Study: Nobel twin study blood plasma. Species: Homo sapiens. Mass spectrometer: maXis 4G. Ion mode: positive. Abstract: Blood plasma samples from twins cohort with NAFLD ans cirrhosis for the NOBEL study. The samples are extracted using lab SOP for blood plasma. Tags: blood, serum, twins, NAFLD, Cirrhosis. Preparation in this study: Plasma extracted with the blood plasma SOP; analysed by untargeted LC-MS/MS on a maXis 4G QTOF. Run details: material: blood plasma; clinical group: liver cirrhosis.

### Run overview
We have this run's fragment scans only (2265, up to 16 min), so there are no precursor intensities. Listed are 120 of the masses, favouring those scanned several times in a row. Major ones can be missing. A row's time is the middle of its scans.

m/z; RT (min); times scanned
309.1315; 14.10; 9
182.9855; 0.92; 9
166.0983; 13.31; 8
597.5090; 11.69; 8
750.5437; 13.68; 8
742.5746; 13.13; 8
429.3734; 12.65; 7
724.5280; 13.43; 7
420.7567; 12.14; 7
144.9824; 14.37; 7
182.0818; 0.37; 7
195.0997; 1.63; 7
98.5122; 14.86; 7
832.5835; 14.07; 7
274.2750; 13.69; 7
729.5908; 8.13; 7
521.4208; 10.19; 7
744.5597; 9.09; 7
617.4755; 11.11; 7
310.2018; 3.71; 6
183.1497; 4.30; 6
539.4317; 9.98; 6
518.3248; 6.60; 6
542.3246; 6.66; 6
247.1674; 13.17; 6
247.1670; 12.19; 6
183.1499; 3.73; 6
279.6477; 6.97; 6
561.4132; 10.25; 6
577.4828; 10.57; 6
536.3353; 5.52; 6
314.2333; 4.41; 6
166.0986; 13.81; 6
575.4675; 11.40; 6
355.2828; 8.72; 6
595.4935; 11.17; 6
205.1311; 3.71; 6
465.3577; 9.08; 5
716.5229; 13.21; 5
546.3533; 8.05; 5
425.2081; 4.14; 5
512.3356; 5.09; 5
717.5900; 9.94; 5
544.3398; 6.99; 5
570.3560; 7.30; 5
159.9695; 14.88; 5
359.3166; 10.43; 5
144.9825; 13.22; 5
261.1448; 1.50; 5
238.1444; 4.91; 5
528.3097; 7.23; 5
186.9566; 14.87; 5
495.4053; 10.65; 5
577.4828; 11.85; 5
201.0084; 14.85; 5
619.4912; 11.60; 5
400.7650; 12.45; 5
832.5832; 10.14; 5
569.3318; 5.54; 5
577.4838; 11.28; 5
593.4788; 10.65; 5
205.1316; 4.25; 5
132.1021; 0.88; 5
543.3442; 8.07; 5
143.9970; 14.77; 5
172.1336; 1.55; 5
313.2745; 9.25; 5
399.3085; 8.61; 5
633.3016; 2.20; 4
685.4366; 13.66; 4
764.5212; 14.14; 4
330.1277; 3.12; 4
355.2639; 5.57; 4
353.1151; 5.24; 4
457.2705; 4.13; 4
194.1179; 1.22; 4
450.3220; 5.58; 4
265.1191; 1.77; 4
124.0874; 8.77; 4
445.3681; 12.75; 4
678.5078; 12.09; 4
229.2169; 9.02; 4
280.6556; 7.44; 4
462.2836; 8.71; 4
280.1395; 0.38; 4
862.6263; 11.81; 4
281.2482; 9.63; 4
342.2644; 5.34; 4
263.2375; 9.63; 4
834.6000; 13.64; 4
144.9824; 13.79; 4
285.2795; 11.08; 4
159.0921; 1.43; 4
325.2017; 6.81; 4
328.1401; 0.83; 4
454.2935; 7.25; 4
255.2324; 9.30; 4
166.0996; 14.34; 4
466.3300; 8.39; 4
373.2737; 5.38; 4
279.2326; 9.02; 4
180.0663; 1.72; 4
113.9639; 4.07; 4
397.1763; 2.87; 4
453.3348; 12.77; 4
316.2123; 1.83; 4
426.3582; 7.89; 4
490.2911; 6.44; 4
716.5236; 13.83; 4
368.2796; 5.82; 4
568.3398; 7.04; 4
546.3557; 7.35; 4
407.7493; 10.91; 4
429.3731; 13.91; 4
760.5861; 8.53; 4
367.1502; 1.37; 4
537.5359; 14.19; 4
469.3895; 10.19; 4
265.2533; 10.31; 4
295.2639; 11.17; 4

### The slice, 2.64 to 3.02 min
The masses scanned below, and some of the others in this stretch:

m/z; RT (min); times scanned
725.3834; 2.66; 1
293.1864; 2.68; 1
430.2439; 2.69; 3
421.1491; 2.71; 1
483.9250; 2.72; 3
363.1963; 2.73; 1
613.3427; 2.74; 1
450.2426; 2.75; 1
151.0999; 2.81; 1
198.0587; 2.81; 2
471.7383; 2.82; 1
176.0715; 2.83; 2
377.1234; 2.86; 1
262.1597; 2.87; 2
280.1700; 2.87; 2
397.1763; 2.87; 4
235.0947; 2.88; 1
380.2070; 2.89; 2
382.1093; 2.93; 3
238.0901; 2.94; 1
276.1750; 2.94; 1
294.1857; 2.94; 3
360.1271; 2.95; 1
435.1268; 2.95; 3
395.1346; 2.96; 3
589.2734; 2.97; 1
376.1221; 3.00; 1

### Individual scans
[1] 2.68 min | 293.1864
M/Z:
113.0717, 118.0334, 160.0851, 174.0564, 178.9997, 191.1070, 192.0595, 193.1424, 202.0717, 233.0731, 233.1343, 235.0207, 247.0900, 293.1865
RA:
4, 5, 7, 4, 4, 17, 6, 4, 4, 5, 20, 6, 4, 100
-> Tentative composition C16H25N2O3+.

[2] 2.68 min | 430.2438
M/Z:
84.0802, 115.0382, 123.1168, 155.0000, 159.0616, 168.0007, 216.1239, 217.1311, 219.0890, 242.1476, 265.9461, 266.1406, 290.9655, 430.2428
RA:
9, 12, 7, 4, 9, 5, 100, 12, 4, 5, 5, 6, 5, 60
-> Tentative composition C21H36NO8+. (p = 0.55).
Peak formulas, by exact mass: m/z 430.2428 C21H36NO8+ precursor | m/z 216.1239 C10H18NO4+ | m/z 123.1168 C9H15+ | m/z 115.0382 C5H7O3+ | m/z 84.0802 C5H10N+

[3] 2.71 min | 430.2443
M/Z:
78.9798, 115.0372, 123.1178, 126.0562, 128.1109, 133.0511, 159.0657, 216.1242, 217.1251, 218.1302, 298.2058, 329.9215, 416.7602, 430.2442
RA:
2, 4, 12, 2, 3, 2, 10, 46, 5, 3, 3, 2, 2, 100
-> Tentatively COC(=O)CCC(=O)OCCN1C(C)(C)CC(OC(=O)CCC(=O)OC)CC1(C)C (C21H35NO8, [M+H]+). (p = 0.63). Likely class: Carboxylic acids and derivatives. A better scan would help confirm this.
Candidates for C21H35NO8 [M+H]+, with the chance of each: 0.63 COC(=O)CCC(=O)OCCN1C(C)(C)CC(OC(=O)CCC(=O)OC)CC1(C)C | 0.37 not listed
Peak formulas, by exact mass: m/z 430.2442 C21H36NO8+ precursor | m/z 216.1242 C10H18NO4+ | m/z 159.0657 C7H11O4+ | m/z 123.1178 C9H15+

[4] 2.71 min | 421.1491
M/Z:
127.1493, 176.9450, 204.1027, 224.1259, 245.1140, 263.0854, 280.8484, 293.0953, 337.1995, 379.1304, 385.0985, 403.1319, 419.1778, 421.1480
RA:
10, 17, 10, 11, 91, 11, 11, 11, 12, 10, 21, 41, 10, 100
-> Tentative composition C19H26NaO9+. A better scan would help confirm this.

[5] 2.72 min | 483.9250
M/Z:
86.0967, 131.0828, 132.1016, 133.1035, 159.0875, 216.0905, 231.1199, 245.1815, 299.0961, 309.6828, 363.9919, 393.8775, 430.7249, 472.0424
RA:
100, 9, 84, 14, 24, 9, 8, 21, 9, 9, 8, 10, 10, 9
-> Low-mass fragments fit 86.0967 C5H12N+.

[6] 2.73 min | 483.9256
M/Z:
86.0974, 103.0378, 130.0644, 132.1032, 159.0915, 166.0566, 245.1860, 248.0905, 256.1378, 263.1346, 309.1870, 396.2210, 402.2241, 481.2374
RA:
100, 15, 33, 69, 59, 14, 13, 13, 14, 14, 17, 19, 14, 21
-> Low-mass fragments fit 159.0915 C10H11N2+.

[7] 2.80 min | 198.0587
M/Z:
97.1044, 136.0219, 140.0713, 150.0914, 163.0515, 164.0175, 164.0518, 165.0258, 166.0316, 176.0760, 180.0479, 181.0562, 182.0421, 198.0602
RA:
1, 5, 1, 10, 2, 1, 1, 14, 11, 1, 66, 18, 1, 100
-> Precursor loses H2O to 180.0479, CH4O to 166.0316. Formula candidates: C9H12NO2S+, score 0.91. If right, neutral C9H11NO2S, [M+H]+. If C9H12NO2S+: fragments: 180.0479 C9H10NOS+, 166.0316 C8H8NOS+, 150.0914 C9H12NO+, 136.0219 C7H6NS+.

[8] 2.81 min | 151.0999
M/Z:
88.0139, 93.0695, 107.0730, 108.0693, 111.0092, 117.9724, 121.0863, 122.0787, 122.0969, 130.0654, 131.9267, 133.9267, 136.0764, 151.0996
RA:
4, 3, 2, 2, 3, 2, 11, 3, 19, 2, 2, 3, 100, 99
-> Low-mass fragments fit 136.0764 C8H10NO+, 122.0969 C8H12N+.

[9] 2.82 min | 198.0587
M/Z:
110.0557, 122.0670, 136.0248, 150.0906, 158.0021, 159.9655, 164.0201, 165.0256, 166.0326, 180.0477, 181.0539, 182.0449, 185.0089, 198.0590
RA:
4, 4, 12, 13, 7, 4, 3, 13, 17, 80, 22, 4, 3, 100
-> C9H12NO2S+; most likely C9H11NO2S as [M+H]+. No structure assigned. A better scan would help confirm this. (p = 0.76).
Peak formulas, by exact mass: m/z 198.0590 C9H12NO2S+ precursor | m/z 180.0477 C9H10NOS+ | m/z 166.0326 C8H8NOS+ | m/z 150.0906 C9H12NO+

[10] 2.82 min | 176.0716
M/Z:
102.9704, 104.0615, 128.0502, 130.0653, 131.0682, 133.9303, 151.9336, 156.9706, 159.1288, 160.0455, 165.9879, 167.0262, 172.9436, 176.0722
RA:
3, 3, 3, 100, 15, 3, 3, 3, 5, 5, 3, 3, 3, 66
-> C10H10NO2+; most likely C10H9NO2 as [M+H]+. No structure assigned. A better scan would help confirm this. (p = 0.85).
Candidates for C10H9NO2 [M+H]+, with the chance of each: 0.23 Indole-3-acetic acid, O=C(O)Cc1c[nH]c2ccccc12 | 0.03 3,4-dihydroisoquinoline-3-carboxylic acid, O=C(O)C1Cc2ccccc2C=N1 | 0.74 not listed
Peak formulas, by exact mass: m/z 176.0722 C10H10NO2+ precursor | m/z 130.0653 C9H8N+

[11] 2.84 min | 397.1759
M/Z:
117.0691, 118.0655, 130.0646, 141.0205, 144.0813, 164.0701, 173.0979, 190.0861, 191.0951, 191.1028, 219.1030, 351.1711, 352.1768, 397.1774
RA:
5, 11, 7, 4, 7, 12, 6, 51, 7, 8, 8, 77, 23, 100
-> [M+H]+ of C22H24N2O5: Benazeprilat, O=C(O)CN1C(=O)C(NC(CCc2ccccc2)C(=O)O)CCc2ccccc21, or an isomer much like it. (p = 0.97). Likely class: Carboxylic acids and derivatives.
Peak formulas, by exact mass: m/z 397.1774 C22H25N2O5+ precursor | m/z 351.1711 C21H23N2O3+ | m/z 219.1030 C13H15O3+ | m/z 191.1028 C7H15N2O4+ | m/z 190.0861 C11H12NO2+ | m/z 164.0701 C9H10NO2+ | m/z 144.0813 C10H10N+ | m/z 130.0646 C9H8N+ | m/z 118.0655 C8H8N+ | m/z 117.0691 C9H9+

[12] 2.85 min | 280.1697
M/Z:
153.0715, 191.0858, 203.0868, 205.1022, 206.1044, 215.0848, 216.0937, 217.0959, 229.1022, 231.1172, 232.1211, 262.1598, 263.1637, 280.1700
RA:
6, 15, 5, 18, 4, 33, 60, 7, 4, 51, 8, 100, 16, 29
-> [M+H]+ of C19H21NO: E-10-Hydroxynortriptyline, CNCCC=C1c2ccccc2CC(O)c2ccccc21, or an isomer much like it. (p = 0.97). Likely class: Dibenzocycloheptenes.
Candidates for C19H21NO [M+H]+, with the chance of each: 0.46 E-10-Hydroxynortriptyline, CNCCC=C1c2ccccc2CC(O)c2ccccc21 | 0.54 not listed
Peak formulas, by exact mass: m/z 280.1700 C19H22NO+ precursor | m/z 262.1598 C19H20N+ | m/z 231.1172 C18H15+ | m/z 216.0937 C17H12+• | m/z 205.1022 C16H13+ | m/z 203.0868 C16H11+ | m/z 191.0858 C15H11+

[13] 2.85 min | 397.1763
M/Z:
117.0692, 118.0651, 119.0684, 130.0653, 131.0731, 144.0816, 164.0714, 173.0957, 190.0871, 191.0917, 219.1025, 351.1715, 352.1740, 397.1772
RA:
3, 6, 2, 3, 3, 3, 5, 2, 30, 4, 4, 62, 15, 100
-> Tentative: Benazeprilat (C22H24N2O5, [M+H]+), O=C(O)CN1C(=O)C(NC(CCc2ccccc2)C(=O)O)CCc2ccccc21, or a close isomer. (Organic acids and derivatives / Carboxylic acids and derivatives).
Peak formulas, by exact mass: m/z 397.1772 C22H25N2O5+ precursor | m/z 351.1715 C21H23N2O3+ | m/z 190.0871 C11H12NO2+ | m/z 164.0714 C9H10NO2+ | m/z 144.0816 C10H10N+ | m/z 130.0653 C9H8N+ | m/z 118.0651 C8H8N+ | m/z 117.0692 C9H9+

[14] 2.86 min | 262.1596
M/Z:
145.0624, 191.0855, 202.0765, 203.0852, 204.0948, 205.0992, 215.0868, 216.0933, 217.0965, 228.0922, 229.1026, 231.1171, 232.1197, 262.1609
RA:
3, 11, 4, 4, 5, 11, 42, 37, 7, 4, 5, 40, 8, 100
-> Elutes with scan 12, and the two masses fit one molecule, C19H21NO, as [M+H]+ there and [M+H-H2O]+ here. So this ion is probably C19H20N+.
Peak formulas, by exact mass: m/z 262.1609 C19H20N+ precursor | m/z 231.1171 C18H15+ | m/z 216.0933 C17H12+• | m/z 203.0852 C16H11+ | m/z 191.0855 C15H11+

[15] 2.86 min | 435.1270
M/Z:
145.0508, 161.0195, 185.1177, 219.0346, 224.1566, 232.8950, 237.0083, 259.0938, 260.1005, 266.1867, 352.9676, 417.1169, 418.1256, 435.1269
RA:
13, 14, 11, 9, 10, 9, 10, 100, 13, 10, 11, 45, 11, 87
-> Tentative composition C19H24NaO10+. (p = 0.57).
Peak formulas, by exact mass: m/z 435.1269 C19H24NaO10+ precursor | m/z 418.1256 C19H23NaO9+• | m/z 417.1169 C19H22NaO9+ | m/z 259.0938 C13H16NaO4+ | m/z 185.1177 C10H17O3+

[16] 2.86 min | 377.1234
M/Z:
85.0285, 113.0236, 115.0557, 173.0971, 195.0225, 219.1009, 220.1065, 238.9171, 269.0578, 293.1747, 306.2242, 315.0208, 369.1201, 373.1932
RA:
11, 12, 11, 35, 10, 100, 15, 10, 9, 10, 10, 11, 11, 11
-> Tentative composition C19H21O8+. (p = 0.80).
Peak formulas, by exact mass: m/z 219.1009 C13H15O3+ | m/z 173.0971 C12H13O+ | m/z 113.0236 C5H5O3+ | m/z 85.0285 C4H5O2+

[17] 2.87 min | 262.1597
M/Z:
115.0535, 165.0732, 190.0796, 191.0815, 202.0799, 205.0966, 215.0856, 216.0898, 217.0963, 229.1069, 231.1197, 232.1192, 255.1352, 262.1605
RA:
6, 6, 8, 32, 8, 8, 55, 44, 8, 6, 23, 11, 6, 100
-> Comes out with scan 12, and together they fit one molecule, C19H21NO, as [M+H]+ there and [M+H-H2O]+ here. So this ion is probably C19H20N+.

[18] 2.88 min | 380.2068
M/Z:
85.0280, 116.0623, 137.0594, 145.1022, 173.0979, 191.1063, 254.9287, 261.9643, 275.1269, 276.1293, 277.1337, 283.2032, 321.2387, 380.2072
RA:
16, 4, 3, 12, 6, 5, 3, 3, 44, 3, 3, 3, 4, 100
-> Composition C20H30NO6+; not identified further. (p = 0.94).
Peak formulas, by exact mass: m/z 380.2072 C20H30NO6+ precursor | m/z 275.1269 C16H19O4+ | m/z 191.1063 C12H15O2+ | m/z 145.1022 C11H13+ | m/z 137.0594 C8H9O2+ | m/z 85.0280 C4H5O2+

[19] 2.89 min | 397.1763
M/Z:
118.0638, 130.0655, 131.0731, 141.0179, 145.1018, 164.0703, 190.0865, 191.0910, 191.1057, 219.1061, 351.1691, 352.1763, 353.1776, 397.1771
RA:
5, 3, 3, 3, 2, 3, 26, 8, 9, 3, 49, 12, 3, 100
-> Composition C22H25N2O5+; not identified further. A better scan would help confirm this.

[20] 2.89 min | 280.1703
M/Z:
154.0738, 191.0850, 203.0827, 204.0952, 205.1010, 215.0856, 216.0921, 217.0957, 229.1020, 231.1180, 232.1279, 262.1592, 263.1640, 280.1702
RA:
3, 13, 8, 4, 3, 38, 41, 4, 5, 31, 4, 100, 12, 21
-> [M+H]+ of C19H21NO, probably E-10-Hydroxynortriptyline, CNCCC=C1c2ccccc2CC(O)c2ccccc21. A better scan would help confirm this. (p = 0.75).
Candidates for C19H21NO [M+H]+, with the chance of each: 0.75 E-10-Hydroxynortriptyline, CNCCC=C1c2ccccc2CC(O)c2ccccc21 | 0.25 not listed
Peak formulas, by exact mass: m/z 280.1702 C19H22NO+ precursor | m/z 262.1592 C19H20N+ | m/z 231.1180 C18H15+ | m/z 191.0850 C15H11+

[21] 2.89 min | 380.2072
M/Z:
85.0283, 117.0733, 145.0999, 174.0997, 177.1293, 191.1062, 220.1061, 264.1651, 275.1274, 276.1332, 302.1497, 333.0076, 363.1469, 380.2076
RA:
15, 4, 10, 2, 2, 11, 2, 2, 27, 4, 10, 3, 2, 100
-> Tentative composition C20H30NO6+. (p = 0.86).
Peak formulas, by exact mass: m/z 380.2076 C20H30NO6+ precursor | m/z 275.1274 C16H19O4+ | m/z 191.1062 C12H15O2+ | m/z 85.0283 C4H5O2+

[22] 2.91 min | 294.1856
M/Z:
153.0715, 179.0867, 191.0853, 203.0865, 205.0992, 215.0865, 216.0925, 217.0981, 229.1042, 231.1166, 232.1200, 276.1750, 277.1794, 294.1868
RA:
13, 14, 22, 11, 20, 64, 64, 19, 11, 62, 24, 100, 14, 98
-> C20H24NO+; most likely C20H23NO as [M+H]+. No structure assigned.

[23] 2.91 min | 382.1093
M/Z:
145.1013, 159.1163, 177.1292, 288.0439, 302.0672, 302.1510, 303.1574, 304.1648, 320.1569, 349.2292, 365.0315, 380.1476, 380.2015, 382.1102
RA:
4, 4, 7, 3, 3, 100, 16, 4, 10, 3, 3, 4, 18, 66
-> Tentative composition C19H21NNaO4S+. This ion alone may not settle the call. (p = 0.70).
Peak formulas, by exact mass: m/z 382.1102 C19H21NNaO4S+ precursor | m/z 302.1510 C19H21NNaO+ | m/z 159.1163 C12H15+

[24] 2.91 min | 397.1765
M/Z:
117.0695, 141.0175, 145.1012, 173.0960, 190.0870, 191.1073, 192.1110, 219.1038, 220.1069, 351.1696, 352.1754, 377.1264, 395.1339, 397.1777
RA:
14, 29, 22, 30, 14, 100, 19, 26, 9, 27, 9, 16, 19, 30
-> [M+H]+ of C22H24N2O5; a weak lead is Benazeprilat, O=C(O)CN1C(=O)C(NC(CCc2ccccc2)C(=O)O)CCc2ccccc21 or something close to it. (p = 0.56).
Peak formulas, by exact mass: m/z 397.1777 C22H25N2O5+ precursor | m/z 351.1696 C21H23N2O3+ | m/z 219.1038 C16H13N+• | m/z 191.1073 C12H15O2+ | m/z 190.0870 C11H12NO2+ | m/z 173.0960 C12H13O+ | m/z 145.1012 C11H13+ | m/z 141.0175 C6H5O4+ | m/z 117.0695 C9H9+

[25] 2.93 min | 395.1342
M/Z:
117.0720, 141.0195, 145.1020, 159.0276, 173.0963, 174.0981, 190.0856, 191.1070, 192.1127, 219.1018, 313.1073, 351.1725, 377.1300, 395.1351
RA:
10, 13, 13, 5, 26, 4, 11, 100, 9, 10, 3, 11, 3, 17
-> Composition C19H23O9+; not identified further. A better scan would help confirm this. (p = 0.98).
Candidates for C19H24O10 [M+H-H2O]+, with the chance of each: 0.15 CC(Cc1ccc(C(C)C(=O)OC2OC(C(=O)O)C(O)C(O)C2O)cc1)C(=O)O | 0.85 not listed
Peak formulas, by exact mass: m/z 219.1018 C13H15O3+ | m/z 191.1070 C12H15O2+ | m/z 173.0963 C12H13O+ | m/z 145.1020 C11H13+ | m/z 141.0195 C6H5O4+

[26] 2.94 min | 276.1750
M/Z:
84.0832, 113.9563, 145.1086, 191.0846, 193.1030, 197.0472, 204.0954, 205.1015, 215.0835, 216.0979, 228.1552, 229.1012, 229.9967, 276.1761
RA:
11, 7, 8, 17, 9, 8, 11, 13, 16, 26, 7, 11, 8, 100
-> Composition C20H22N+; not identified further.

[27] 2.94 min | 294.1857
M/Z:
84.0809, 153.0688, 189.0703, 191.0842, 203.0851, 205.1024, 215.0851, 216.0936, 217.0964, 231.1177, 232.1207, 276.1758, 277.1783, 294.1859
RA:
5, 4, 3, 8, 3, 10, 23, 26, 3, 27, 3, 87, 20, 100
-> Tentatively E-10-Hydroxyamitriptyline, CN(C)CCC=C1c2ccccc2CC(O)c2ccccc21 (C20H23NO, [M+H]+). (p = 0.70). Likely class: Dibenzocycloheptenes.
Candidates for C20H23NO [M+H]+, with the chance of each: 0.70 E-10-Hydroxyamitriptyline, CN(C)CCC=C1c2ccccc2CC(O)c2ccccc21 | 0.04 CN(C)CCCC1(O)c2ccccc2C=Cc2ccccc21 | 0.03 CN(C)CCCC1(O)C=c2ccccc2=Cc2ccccc21 | 0.23 not listed
Peak formulas, by exact mass: m/z 294.1859 C20H24NO+ precursor | m/z 276.1758 C20H22N+ | m/z 231.1177 C18H15+ | m/z 216.0936 C17H12+• | m/z 205.1024 C16H13+ | m/z 84.0809 C5H10N+

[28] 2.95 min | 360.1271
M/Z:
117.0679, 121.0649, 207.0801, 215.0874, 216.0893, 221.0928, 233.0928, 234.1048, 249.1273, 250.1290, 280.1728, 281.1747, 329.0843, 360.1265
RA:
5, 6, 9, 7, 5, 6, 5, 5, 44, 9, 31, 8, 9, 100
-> Tentative composition C19H22NO4S+.

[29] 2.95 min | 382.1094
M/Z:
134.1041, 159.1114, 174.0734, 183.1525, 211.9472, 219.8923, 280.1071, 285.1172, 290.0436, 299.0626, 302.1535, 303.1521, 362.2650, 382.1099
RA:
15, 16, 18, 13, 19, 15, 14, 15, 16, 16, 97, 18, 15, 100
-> Tentative composition C19H21NNaO4S+. This ion alone may not settle the call.

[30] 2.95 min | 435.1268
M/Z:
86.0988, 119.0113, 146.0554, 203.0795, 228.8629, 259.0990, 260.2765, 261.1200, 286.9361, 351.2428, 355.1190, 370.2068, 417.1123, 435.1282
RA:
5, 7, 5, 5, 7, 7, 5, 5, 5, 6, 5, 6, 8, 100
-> Tentative composition C19H24NaO10+. A better scan would help confirm this.

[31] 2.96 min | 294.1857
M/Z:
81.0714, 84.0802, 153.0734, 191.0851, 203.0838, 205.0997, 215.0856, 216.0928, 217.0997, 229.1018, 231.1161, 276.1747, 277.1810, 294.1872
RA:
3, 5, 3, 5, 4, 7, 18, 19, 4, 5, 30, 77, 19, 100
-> Tentatively E-10-Hydroxyamitriptyline, CN(C)CCC=C1c2ccccc2CC(O)c2ccccc21 (C20H23NO, [M+H]+). (p = 0.69). Likely class: Dibenzocycloheptenes.
Candidates for C20H23NO [M+H]+, with the chance of each: 0.69 E-10-Hydroxyamitriptyline, CN(C)CCC=C1c2ccccc2CC(O)c2ccccc21 | 0.04 CN(C)CCCC1(O)c2ccccc2C=Cc2ccccc21 | 0.03 CN(C)CCCC1(O)C=c2ccccc2=Cc2ccccc21 | 0.24 not listed
Peak formulas, by exact mass: m/z 294.1872 C20H24NO+ precursor | m/z 276.1747 C20H22N+ | m/z 231.1161 C18H15+ | m/z 216.0928 C17H12+• | m/z 191.0851 C15H11+ | m/z 84.0802 C5H10N+

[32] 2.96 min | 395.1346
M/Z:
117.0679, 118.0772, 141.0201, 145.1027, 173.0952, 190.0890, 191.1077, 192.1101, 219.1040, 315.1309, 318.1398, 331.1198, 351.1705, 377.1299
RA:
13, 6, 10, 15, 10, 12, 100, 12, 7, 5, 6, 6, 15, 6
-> Composition C19H23O9+; not identified further. A better scan would help confirm this. (p = 0.98).
Candidates for C19H24O10 [M+H-H2O]+, with the chance of each: 0.15 CC(Cc1ccc(C(C)C(=O)OC2OC(C(=O)O)C(O)C(O)C2O)cc1)C(=O)O | 0.85 not listed
Peak formulas, by exact mass: m/z 331.1198 C18H19O6+ | m/z 191.1077 C12H15O2+

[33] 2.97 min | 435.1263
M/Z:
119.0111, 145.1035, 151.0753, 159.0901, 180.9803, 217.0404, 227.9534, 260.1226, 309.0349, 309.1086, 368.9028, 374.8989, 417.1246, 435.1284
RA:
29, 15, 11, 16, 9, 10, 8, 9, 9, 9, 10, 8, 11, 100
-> Tentative composition C19H24NaO10+. A better scan would help confirm this.

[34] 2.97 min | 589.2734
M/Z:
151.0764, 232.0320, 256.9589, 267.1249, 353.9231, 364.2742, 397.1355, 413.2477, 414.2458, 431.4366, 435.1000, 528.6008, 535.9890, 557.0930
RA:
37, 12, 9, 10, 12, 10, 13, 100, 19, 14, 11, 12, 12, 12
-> Low-mass fragments fit 151.0764 C9H11O2+.

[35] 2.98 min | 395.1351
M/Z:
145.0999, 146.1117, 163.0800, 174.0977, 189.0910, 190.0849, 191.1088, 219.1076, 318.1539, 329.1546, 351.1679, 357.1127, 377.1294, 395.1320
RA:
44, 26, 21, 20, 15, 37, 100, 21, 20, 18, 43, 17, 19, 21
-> Composition C19H23O9+; not identified further. A better scan would help confirm this. Much of the strong signal is not assigned to this ion.

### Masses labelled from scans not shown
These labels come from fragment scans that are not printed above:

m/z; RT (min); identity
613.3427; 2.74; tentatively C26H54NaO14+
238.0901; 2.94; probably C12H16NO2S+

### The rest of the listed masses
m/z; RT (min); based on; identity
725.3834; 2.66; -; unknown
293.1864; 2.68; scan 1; tentatively C16H25N2O3+
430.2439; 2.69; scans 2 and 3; tentatively COC(=O)CCC(=O)OCCN1C(C)(C)CC(OC(=O)CCC(=O)OC)CC1(C)C, C21H35NO8 [M+H]+, usually a lab contaminant
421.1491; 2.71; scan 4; tentatively C19H26NaO9+
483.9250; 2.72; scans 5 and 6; unknown
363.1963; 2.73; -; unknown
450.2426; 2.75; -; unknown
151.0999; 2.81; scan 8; unknown
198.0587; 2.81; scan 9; probably C9H11NO2S [M+H]+
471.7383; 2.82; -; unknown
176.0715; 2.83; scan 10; probably C10H9NO2 [M+H]+
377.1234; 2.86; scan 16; tentatively C19H21O8+
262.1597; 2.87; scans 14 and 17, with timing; probably [M+H-H2O]+ of the molecule that gives 280.1700 (E-10-Hydroxynortriptyline or an isomer)
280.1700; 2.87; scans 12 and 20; E-10-Hydroxynortriptyline or an isomer, C19H21NO [M+H]+
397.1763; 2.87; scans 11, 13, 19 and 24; Benazeprilat or an isomer, C22H24N2O5 [M+H]+
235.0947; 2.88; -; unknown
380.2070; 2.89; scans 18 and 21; C20H30NO6+
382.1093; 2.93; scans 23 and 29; tentatively C19H21NNaO4S+
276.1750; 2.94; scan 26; probably C20H22N+
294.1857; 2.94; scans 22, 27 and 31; tentatively E-10-Hydroxyamitriptyline, C20H23NO [M+H]+
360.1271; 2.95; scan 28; tentatively C19H22NO4S+
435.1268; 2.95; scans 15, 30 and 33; tentatively C19H24NaO10+
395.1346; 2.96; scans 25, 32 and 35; probably C19H23O9+
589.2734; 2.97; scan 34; unknown
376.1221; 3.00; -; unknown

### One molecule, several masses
- At 2.87 min, 2 masses probably come from one molecule, E-10-Hydroxynortriptyline or an isomer (C19H21NO): 280.1700 [M+H]+ and 262.1597 [M+H-H2O]+.